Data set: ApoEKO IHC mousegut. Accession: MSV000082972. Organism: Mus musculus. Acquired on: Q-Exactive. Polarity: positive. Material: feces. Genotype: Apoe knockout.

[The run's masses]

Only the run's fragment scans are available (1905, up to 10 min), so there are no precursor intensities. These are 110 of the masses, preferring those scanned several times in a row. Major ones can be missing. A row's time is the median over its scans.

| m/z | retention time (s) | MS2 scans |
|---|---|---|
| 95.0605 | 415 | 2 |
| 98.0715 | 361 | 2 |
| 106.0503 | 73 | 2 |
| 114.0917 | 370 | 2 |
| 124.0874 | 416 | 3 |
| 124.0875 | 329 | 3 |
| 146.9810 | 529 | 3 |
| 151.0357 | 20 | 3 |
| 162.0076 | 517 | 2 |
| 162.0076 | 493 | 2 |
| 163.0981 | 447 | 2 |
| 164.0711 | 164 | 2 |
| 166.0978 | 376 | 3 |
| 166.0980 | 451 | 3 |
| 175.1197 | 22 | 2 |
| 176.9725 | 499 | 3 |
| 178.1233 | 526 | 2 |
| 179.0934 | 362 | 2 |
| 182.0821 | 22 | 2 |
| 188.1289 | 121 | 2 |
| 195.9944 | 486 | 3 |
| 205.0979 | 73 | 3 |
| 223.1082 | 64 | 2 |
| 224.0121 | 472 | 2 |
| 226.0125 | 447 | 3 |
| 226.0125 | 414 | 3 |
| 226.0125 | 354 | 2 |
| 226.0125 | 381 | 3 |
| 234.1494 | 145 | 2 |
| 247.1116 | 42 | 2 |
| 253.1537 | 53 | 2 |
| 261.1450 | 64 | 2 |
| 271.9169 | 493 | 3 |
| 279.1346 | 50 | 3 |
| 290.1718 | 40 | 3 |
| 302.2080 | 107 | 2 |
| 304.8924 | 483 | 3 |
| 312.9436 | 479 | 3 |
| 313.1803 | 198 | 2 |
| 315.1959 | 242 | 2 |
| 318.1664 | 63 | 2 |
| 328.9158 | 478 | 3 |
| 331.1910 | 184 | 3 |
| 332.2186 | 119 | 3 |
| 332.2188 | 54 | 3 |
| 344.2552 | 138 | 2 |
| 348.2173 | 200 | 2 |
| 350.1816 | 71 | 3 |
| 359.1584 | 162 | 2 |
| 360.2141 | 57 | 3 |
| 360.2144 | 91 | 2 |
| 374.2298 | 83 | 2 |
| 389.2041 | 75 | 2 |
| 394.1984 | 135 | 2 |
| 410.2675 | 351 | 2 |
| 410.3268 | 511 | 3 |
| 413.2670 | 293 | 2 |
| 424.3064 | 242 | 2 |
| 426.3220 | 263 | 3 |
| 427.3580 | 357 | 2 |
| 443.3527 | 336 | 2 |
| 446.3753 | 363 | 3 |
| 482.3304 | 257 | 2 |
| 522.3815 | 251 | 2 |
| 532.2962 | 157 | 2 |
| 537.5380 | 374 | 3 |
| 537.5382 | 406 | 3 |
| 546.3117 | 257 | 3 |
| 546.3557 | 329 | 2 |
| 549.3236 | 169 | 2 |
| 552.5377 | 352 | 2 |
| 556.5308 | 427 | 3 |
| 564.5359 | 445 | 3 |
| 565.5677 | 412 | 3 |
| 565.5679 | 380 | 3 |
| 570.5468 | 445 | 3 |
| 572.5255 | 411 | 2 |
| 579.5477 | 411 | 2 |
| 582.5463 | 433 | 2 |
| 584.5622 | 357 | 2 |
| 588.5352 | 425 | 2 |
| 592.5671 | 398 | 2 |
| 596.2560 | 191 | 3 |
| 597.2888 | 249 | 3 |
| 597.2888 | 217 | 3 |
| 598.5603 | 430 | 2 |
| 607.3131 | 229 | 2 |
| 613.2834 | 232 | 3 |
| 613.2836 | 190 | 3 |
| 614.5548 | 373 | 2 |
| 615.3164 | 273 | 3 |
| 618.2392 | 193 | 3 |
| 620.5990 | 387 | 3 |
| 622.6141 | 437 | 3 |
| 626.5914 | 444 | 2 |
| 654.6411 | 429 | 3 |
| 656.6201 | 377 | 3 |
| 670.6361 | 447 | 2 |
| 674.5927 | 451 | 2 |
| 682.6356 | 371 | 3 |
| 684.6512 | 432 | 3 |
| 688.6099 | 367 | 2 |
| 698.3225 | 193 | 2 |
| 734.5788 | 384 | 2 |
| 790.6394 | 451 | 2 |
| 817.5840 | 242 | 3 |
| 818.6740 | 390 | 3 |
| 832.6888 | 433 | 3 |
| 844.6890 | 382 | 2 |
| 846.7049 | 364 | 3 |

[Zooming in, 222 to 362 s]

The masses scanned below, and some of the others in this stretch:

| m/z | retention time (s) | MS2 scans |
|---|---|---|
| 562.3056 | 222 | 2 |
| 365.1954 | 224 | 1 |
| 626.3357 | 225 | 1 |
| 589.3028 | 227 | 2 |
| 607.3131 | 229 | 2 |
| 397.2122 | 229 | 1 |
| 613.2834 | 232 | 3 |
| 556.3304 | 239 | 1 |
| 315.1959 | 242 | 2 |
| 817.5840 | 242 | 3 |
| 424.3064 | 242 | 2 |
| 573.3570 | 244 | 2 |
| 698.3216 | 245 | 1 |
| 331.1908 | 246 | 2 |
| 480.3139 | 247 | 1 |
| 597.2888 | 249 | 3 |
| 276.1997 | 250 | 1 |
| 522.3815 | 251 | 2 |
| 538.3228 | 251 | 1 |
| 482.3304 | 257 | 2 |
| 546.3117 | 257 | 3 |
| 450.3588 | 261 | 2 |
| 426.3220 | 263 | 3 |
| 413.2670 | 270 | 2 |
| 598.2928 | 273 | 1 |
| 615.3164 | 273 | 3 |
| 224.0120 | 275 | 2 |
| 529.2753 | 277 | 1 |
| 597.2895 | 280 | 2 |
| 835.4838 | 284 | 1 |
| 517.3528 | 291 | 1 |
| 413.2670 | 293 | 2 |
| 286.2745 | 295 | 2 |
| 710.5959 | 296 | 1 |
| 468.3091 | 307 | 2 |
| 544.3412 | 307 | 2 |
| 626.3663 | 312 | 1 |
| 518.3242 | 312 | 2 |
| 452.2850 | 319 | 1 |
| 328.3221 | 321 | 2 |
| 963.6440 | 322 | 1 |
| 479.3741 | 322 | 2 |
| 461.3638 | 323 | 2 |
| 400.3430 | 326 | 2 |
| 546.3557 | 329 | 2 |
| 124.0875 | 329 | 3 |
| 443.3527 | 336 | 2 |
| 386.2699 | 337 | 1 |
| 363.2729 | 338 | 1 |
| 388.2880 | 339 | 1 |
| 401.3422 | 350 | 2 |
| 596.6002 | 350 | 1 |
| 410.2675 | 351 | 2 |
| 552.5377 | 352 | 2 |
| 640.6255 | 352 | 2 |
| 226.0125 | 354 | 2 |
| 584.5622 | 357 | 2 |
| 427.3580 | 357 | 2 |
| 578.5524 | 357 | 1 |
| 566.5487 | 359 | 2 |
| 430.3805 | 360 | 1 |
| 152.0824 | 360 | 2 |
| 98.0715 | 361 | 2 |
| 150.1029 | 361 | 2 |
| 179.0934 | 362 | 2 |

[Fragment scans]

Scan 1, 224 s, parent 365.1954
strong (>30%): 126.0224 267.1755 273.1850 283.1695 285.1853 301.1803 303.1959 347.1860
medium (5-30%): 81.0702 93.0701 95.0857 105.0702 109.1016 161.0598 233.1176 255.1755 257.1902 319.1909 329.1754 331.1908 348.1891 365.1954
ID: Ion C20H29O6+, likely [M+H]+ of C20H28O6; structure open.
Annotated peaks: 365.1954 C20H29O6+ (precursor); 347.1860 C20H27O5+ (loss of H2O); 329.1754 C20H25O4+ (loss of 2 H2O); 319.1909 C19H27O4+ (loss of CH2O2); 303.1959 C19H27O3+ (loss of CH2O3); 301.1803 C19H25O3+ (loss of CH2O2 + H2O); 285.1853 C19H25O2+ (loss of CH4O4); 283.1695 C19H23O2+; 273.1850 C18H25O2+ (loss of C2H4O4); 267.1755 C19H23O+; 257.1902 C18H25O+; 255.1755 C18H23O+; 233.1176 C14H17O3+; 161.0598 C10H9O2+; 109.1016 C8H13+; 105.0702 C8H9+; 95.0857 C7H11+; 93.0701 C7H9+; 81.0702 C6H9+

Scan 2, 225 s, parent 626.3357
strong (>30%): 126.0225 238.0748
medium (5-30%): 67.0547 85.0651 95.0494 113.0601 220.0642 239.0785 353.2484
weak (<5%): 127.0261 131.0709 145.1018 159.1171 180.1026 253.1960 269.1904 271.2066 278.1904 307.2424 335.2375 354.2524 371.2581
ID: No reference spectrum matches. No confident formula. Low-mass fragments fit 113.0601 C6H9O2+, 95.0494 C6H7O+, 85.0651 C5H9O+, 67.0547 C5H7+.

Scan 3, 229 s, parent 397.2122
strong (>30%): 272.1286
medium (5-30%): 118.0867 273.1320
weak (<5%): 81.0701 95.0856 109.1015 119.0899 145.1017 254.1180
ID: Best ion formula, uncertain: C23H29N2O4+.
Annotated peaks: 272.1286 C16H18NO3+; 118.0867 C5H12NO2+

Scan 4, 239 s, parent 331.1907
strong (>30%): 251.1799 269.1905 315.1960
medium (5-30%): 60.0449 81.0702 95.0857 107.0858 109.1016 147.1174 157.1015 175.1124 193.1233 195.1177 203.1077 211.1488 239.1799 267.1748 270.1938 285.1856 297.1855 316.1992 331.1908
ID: Ion formula C20H27O4+; adduct and structure open. Class: Prenol lipids.
Annotated peaks: 331.1908 C20H27O4+ (precursor); 285.1856 C19H25O2+ (loss of CH2O2); 269.1905 C19H25O+ (loss of CH2O3); 267.1748 C19H23O+ (loss of CH2O2 + H2O); 251.1799 C19H23+ (loss of CH4O4); 239.1799 C18H23+ (loss of C2H4O4); 211.1488 C16H19+; 203.1077 C13H15O2+; 195.1177 C15H15+; 193.1233 C12H17O2+; 175.1124 C12H15O+; 157.1015 C12H13+; 147.1174 C11H15+; 109.1016 C8H13+; 107.0858 C8H11+; 95.0857 C7H11+; 81.0702 C6H9+

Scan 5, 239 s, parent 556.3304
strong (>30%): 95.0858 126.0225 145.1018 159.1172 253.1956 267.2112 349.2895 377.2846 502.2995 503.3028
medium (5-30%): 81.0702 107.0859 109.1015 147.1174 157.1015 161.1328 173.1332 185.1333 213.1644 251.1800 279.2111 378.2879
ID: Ion C29H50NO7S+, likely [M+H]+ of C29H49NO7S; structure open. Class: Steroids and steroid derivatives.
Annotated peaks: 502.2995 C29H44NO4S+ (loss of 3 H2O); 377.2846 C27H37O+; 349.2895 C26H37+; 279.2111 C21H27+; 267.2112 C20H27+; 253.1956 C19H25+; 251.1800 C19H23+; 213.1644 C16H21+; 185.1333 C14H17+; 173.1332 C13H17+; 161.1328 C12H17+; 159.1172 C12H15+; 157.1015 C12H13+; 147.1174 C11H15+; 145.1018 C11H13+; 126.0225 C2H8NO3S+; 109.1015 C8H13+; 107.0859 C8H11+; 95.0858 C7H11+; 81.0702 C6H9+

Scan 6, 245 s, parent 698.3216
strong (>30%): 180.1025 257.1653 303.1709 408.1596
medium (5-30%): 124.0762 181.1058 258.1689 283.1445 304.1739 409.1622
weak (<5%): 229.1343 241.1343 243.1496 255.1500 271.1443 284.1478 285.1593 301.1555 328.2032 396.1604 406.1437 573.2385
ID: Best ion formula, uncertain: C35H48N5O8S+. Class: Tetrapyrroles and derivatives.
Annotated peaks: 408.1596 C19H26N3O5S+; 303.1709 C17H23N2O3+; 257.1653 C16H21N2O+; 243.1496 C15H19N2O+; 180.1025 C10H14NO2+; 124.0762 C7H10NO+

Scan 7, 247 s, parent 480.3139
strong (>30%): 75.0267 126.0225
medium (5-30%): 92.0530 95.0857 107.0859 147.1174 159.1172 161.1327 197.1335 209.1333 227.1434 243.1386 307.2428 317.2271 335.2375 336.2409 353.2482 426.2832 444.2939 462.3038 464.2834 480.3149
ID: Ion formula C27H46NO4S+; adduct and structure open. Class: Steroids and steroid derivatives. This scan alone may not settle the call.
Candidates for C27H45NO4S [M+H]+, with the chance of each: CSCCNC(=O)CCC(C)C1CCC2C3C(=O)CC4CC(O)CCC4(C)C3CC(O)C12C, p=0.27; CSCCNC(=O)CCC(C)C1CCC2C3C(=O)C(O)C4CC(O)CCC4(C)C3CCC12C (in silico), p=0.09; other, p=0.64
Annotated peaks: 480.3149 C27H46NO4S+ (precursor); 464.2834 C26H42NO4S+ (loss of CH4); 462.3038 C27H44NO3S+ (loss of H2O); 444.2939 C27H42NO2S+ (loss of 2 H2O); 426.2832 C27H40NOS+ (loss of 3 H2O); 353.2482 C24H33O2+; 335.2375 C24H31O+; 317.2271 C24H29+; 243.1386 C16H19O2+; 227.1434 C16H19O+; 209.1333 C16H17+; 197.1335 C15H17+; 161.1327 C12H17+; 159.1172 C12H15+; 147.1174 C11H15+; 126.0225 C2H8NO3S+; 107.0859 C8H11+; 95.0857 C7H11+; 92.0530 C3H10NS+; 75.0267 C3H7S+

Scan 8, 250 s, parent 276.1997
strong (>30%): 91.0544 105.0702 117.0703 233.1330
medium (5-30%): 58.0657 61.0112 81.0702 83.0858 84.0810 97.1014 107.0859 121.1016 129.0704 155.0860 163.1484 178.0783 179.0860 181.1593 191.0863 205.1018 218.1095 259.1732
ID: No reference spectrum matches. No confident formula. Losses from the precursor: NH3 to 259.1732. Low-mass fragments fit 97.1014 C7H13+, 84.0810 C5H10N+, 83.0858 C6H11+, 58.0657 C3H8N+.

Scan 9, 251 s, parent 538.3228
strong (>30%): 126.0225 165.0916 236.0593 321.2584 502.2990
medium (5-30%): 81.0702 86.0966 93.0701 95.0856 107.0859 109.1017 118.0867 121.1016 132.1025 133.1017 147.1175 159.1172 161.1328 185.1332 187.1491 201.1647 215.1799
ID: Tentatively CC(CCC(O)C(C)C(=O)NCCS(=O)(=O)O)C1CCC2C3C(O)CC4CC(O)CCC4(C)C3CC(O)C12C or a related isomer (C29H51NO8S, [M+H-2H2O]+). Class: Steroids and steroid derivatives.
Annotated peaks: 502.2990 C29H44NO4S+ (loss of 2 H2O); 321.2584 C24H33+; 236.0593 C8H14NO5S+; 215.1799 C16H23+; 201.1647 C15H21+; 187.1491 C14H19+; 185.1332 C14H17+; 165.0916 C10H13O2+; 161.1328 C12H17+; 159.1172 C12H15+; 147.1175 C11H15+; 133.1017 C10H13+; 132.1025 C6H14NO2+; 126.0225 C2H8NO3S+; 121.1016 C9H13+; 118.0867 C5H12NO2+; 109.1017 C8H13+; 107.0859 C8H11+; 95.0856 C7H11+; 93.0701 C7H9+; 86.0966 C5H12N+; 81.0702 C6H9+

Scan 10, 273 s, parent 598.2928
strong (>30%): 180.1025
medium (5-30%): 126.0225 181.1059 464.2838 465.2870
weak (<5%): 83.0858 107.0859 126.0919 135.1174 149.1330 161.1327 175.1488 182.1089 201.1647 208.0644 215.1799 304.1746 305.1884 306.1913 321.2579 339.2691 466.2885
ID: [M+NH4]+ of C26H45NO9S2; probably Taurochenodeoxycholic acid 3-sulfate, CC(CCC(=O)NCCS(=O)(=O)O)C1CCC2C3C(O)CC4CC(OS(=O)(=O)O)CCC4(C)C3CCC12C or a near isomer. The selected precursor is its M+1 isotope peak.

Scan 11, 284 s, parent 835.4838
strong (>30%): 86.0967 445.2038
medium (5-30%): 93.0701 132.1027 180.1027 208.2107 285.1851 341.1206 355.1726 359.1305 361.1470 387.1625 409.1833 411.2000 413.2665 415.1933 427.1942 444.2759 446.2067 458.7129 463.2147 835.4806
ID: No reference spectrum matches. No confident formula. Low-mass fragments fit 132.1027 C6H14NO2+, 93.0701 C7H9+, 86.0967 C5H12N+.

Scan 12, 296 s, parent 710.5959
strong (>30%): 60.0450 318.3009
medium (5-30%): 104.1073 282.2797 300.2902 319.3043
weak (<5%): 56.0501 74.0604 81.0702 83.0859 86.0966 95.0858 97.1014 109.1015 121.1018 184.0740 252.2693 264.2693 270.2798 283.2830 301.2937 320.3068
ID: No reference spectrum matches. Ranked ion formulas (unconfirmed): C42H80NO7+ 0.26. Low-mass fragments fit 104.1073 C5H14NO+, 60.0450 C2H6NO+.

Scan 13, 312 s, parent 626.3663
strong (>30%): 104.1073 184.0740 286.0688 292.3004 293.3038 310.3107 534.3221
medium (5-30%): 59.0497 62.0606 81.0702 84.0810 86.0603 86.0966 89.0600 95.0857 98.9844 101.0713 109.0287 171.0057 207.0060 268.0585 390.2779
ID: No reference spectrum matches. Ranked ion formulas (unconfirmed): C29H57NO11P+ 0.13. Low-mass fragments fit 109.0287 C6H5O2+, 104.1073 C5H14NO+, 101.0713 C4H9N2O+, 95.0857 C7H11+, 89.0600 C4H9O2+, 86.0966 C5H12N+, 86.0603 C4H8NO+, 84.0810 C5H10N+, 81.0702 C6H9+, 62.0606 C2H8NO+, 59.0497 C3H7O+.

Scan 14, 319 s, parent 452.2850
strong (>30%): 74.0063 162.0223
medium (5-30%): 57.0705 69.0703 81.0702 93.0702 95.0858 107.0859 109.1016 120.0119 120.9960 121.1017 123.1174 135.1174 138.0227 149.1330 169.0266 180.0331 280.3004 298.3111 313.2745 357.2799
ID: Tentatively CC(=O)NC(CS(=O)CC=C(C)CCC=C(C)CCC=C(C)CCC=C(C)C)C(=O)O (C25H41NO4S, [M+H]+).
Candidates for C25H41NO4S [M+H]+, with the chance of each: CC(=O)NC(CS(=O)CC=C(C)CCC=C(C)CCC=C(C)CCC=C(C)C)C(=O)O, p=0.51; other, p=0.49
Annotated peaks: 357.2799 C24H37O2+ (loss of CH5NO2S); 313.2745 C19H37O3+; 280.3004 C19H38N+; 180.0331 C5H10NO4S+; 162.0223 C5H8NO3S+; 149.1330 C11H17+; 138.0227 C3H8NO3S+; 135.1174 C10H15+; 123.1174 C9H15+; 121.1017 C9H13+; 120.9960 C3H5O3S+; 120.0119 C3H6NO2S+; 109.1016 C8H13+; 107.0859 C8H11+; 95.0858 C7H11+; 93.0702 C7H9+; 81.0702 C6H9+; 74.0063 C2H4NS+; 69.0703 C5H9+; 57.0705 C4H9+

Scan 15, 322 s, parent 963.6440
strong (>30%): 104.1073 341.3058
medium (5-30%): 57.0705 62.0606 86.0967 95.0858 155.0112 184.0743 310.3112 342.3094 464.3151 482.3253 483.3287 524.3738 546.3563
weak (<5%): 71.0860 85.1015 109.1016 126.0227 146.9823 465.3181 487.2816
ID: Likely the lipid LPE 18:0 (C23H48NO7P, [2M+H]+). This ion alone may not settle the call.
Annotated peaks: 482.3253 C23H49NO7P+; 464.3151 C23H47NO6P+; 341.3058 C21H41O3+; 310.3112 C20H40NO+; 184.0743 C5H15NO4P+; 155.0112 C3H8O5P+; 109.1016 C8H13+; 104.1073 C5H14NO+; 95.0858 C7H11+; 86.0967 C5H12N+; 71.0860 C5H11+; 62.0606 C2H8NO+; 57.0705 C4H9+

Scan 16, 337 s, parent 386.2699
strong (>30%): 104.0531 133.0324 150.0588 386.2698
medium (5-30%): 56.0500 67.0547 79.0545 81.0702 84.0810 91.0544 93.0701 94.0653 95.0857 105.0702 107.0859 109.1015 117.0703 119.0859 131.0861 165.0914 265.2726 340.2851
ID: Ion formula C24H36NO3+; adduct and structure open. This scan alone may not settle the call.

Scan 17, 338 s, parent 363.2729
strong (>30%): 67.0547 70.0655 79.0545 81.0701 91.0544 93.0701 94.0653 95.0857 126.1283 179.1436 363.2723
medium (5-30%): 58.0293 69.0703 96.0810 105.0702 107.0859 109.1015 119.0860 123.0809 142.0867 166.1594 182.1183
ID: Best ion formula, uncertain: C22H36NO3+. The selected precursor is its M+1 isotope peak.

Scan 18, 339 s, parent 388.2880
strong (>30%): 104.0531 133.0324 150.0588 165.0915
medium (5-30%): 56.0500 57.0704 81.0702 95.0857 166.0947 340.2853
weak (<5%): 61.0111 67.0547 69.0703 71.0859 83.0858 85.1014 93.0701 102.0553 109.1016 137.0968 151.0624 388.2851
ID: Best ion formula, uncertain: C24H38NO3+. Some main peaks are unassigned, so the spectrum may be mixed.

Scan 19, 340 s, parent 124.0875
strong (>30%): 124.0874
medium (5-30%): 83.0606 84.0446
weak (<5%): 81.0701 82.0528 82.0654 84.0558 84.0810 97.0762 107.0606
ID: Ion formula C6H10N3+; adduct and structure open. Class: Diazines.
Annotated peaks: 124.0874 C6H10N3+ (precursor); 107.0606 C6H7N2+ (loss of NH3); 97.0762 C5H9N2+ (loss of HCN); 84.0810 C5H10N+ (loss of CN2); 84.0558 C3H6N3+ (loss of C3H4); 83.0606 C4H7N2+ (loss of C2H3N); 82.0654 C5H8N+ (loss of CH2N2)

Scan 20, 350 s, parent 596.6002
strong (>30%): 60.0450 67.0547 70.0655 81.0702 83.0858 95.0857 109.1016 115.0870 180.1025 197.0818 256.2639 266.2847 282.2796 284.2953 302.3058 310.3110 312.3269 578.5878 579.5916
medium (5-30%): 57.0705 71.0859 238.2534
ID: Ion C38H78NO3+, likely [M+H]+ of C38H77NO3; structure open. Class: Sphingolipids.
Annotated peaks: 578.5878 C38H76NO2+ (loss of H2O); 312.3269 C20H42NO+; 310.3110 C20H40NO+; 302.3058 C18H40NO2+; 284.2953 C18H38NO+; 282.2796 C18H36NO+; 266.2847 C18H36N+; 256.2639 C16H34NO+; 238.2534 C16H32N+; 109.1016 C8H13+; 95.0857 C7H11+; 83.0858 C6H11+; 81.0702 C6H9+; 71.0859 C5H11+; 70.0655 C4H8N+; 67.0547 C5H7+; 60.0450 C2H6NO+; 57.0705 C4H9+

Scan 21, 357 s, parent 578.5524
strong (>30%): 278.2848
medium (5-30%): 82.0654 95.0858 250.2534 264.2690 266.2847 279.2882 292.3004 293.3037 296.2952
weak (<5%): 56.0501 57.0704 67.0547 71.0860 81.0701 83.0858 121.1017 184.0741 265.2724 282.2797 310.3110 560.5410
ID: Ion C37H72NO3+, likely [M+H]+ of C37H71NO3; structure open.
Annotated peaks: 560.5410 C37H70NO2+ (loss of H2O); 296.2952 C19H38NO+; 292.3004 C20H38N+; 282.2797 C18H36NO+; 278.2848 C19H36N+; 266.2847 C18H36N+; 264.2690 C18H34N+; 250.2534 C17H32N+; 95.0858 C7H11+; 82.0654 C5H8N+; 81.0701 C6H9+

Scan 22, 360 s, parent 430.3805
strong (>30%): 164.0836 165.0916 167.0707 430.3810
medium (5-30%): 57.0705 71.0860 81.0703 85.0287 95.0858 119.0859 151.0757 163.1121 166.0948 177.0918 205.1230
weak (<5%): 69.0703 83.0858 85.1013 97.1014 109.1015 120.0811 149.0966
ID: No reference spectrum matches. No confident formula. Low-mass fragments fit 163.1121 C11H15O+, 119.0859 C9H11+, 95.0858 C7H11+, 85.0287 C4H5O2+, 81.0703 C6H9+, 71.0860 C5H11+, 57.0705 C4H9+.

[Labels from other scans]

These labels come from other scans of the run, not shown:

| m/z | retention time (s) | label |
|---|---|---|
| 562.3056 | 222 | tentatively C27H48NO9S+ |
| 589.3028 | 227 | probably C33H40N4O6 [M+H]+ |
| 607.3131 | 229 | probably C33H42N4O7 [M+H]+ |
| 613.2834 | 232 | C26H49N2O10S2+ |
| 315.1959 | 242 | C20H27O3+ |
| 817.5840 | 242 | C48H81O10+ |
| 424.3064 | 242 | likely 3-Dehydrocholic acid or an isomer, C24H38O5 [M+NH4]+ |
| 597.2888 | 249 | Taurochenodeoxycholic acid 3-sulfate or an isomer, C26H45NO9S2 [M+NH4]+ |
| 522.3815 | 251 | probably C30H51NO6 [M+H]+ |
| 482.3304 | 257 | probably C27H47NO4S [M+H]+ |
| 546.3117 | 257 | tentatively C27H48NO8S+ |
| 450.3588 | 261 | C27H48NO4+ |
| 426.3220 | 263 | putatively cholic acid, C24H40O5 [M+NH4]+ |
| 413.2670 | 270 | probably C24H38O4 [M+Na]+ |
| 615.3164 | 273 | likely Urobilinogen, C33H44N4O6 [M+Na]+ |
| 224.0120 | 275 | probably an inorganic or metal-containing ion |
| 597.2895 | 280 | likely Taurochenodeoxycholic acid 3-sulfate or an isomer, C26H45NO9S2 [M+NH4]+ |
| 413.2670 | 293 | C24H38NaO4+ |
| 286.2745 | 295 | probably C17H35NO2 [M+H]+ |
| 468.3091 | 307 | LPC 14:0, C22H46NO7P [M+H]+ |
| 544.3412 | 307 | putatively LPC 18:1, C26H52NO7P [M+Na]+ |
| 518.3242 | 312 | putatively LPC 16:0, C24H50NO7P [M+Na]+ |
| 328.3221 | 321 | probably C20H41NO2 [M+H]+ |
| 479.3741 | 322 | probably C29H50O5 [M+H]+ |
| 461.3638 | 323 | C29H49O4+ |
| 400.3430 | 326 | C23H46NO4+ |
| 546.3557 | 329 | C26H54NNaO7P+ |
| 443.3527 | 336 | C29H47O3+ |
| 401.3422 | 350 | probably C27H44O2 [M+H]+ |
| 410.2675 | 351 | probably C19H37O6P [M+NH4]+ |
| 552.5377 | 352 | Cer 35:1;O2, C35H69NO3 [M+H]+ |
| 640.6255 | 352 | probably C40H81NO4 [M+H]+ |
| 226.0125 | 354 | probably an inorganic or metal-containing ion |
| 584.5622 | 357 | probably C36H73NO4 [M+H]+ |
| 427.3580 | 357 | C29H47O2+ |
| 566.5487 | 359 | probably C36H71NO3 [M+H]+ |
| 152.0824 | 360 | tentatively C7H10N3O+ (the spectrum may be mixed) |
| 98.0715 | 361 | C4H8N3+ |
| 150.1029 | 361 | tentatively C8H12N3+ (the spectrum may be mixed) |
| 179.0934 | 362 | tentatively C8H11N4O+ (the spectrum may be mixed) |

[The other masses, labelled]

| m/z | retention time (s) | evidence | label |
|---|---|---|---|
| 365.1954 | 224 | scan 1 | probably C20H28O6 [M+H]+ |
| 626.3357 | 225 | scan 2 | not assigned |
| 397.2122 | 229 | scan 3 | tentatively C23H29N2O4+ |
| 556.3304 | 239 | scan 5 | probably C29H49NO7S [M+H]+ |
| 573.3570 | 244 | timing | probably [M+NH4]+ of the molecule that gives 556.3304 (C29H49NO7S) |
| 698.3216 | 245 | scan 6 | tentatively C35H48N5O8S+ |
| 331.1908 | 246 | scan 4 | C20H27O4+ |
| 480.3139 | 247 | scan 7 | probably C27H46NO4S+ |
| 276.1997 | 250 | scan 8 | not assigned |
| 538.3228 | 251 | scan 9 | tentatively CC(CCC(O)C(C)C(=O)NCCS(=O)(=O)O)C1CCC2C3C(O)CC4CC(O)CCC4(C)C3CC(O)C12C or an isomer, C29H51NO8S [M+H-2H2O]+ |
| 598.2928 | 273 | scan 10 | perhaps an isotope peak of C26H49N2O9S2+ |
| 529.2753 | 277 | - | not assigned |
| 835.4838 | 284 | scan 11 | not assigned |
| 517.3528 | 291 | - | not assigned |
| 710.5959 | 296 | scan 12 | not assigned |
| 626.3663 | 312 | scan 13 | not assigned |
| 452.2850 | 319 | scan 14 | tentatively CC(=O)NC(CS(=O)CC=C(C)CCC=C(C)CCC=C(C)CCC=C(C)C)C(=O)O, C25H41NO4S [M+H]+ |
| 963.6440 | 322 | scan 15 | likely LPE 18:0, C23H48NO7P [2M+H]+ |
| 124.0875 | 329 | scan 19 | C6H10N3+ |
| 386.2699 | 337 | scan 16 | probably C24H36NO3+ |
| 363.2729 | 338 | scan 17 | perhaps an isotope peak of C22H36NO3+ |
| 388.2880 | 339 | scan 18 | tentatively C24H38NO3+ (the spectrum may be mixed) |
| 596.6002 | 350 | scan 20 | probably C38H77NO3 [M+H]+ |
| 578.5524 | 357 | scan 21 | probably C37H71NO3 [M+H]+ |
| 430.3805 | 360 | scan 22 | not assigned |

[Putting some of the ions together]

- At 239 s, 2 masses probably come from one molecule, C29H49NO7S: 556.3304 [M+H]+ and 573.3570 [M+NH4]+.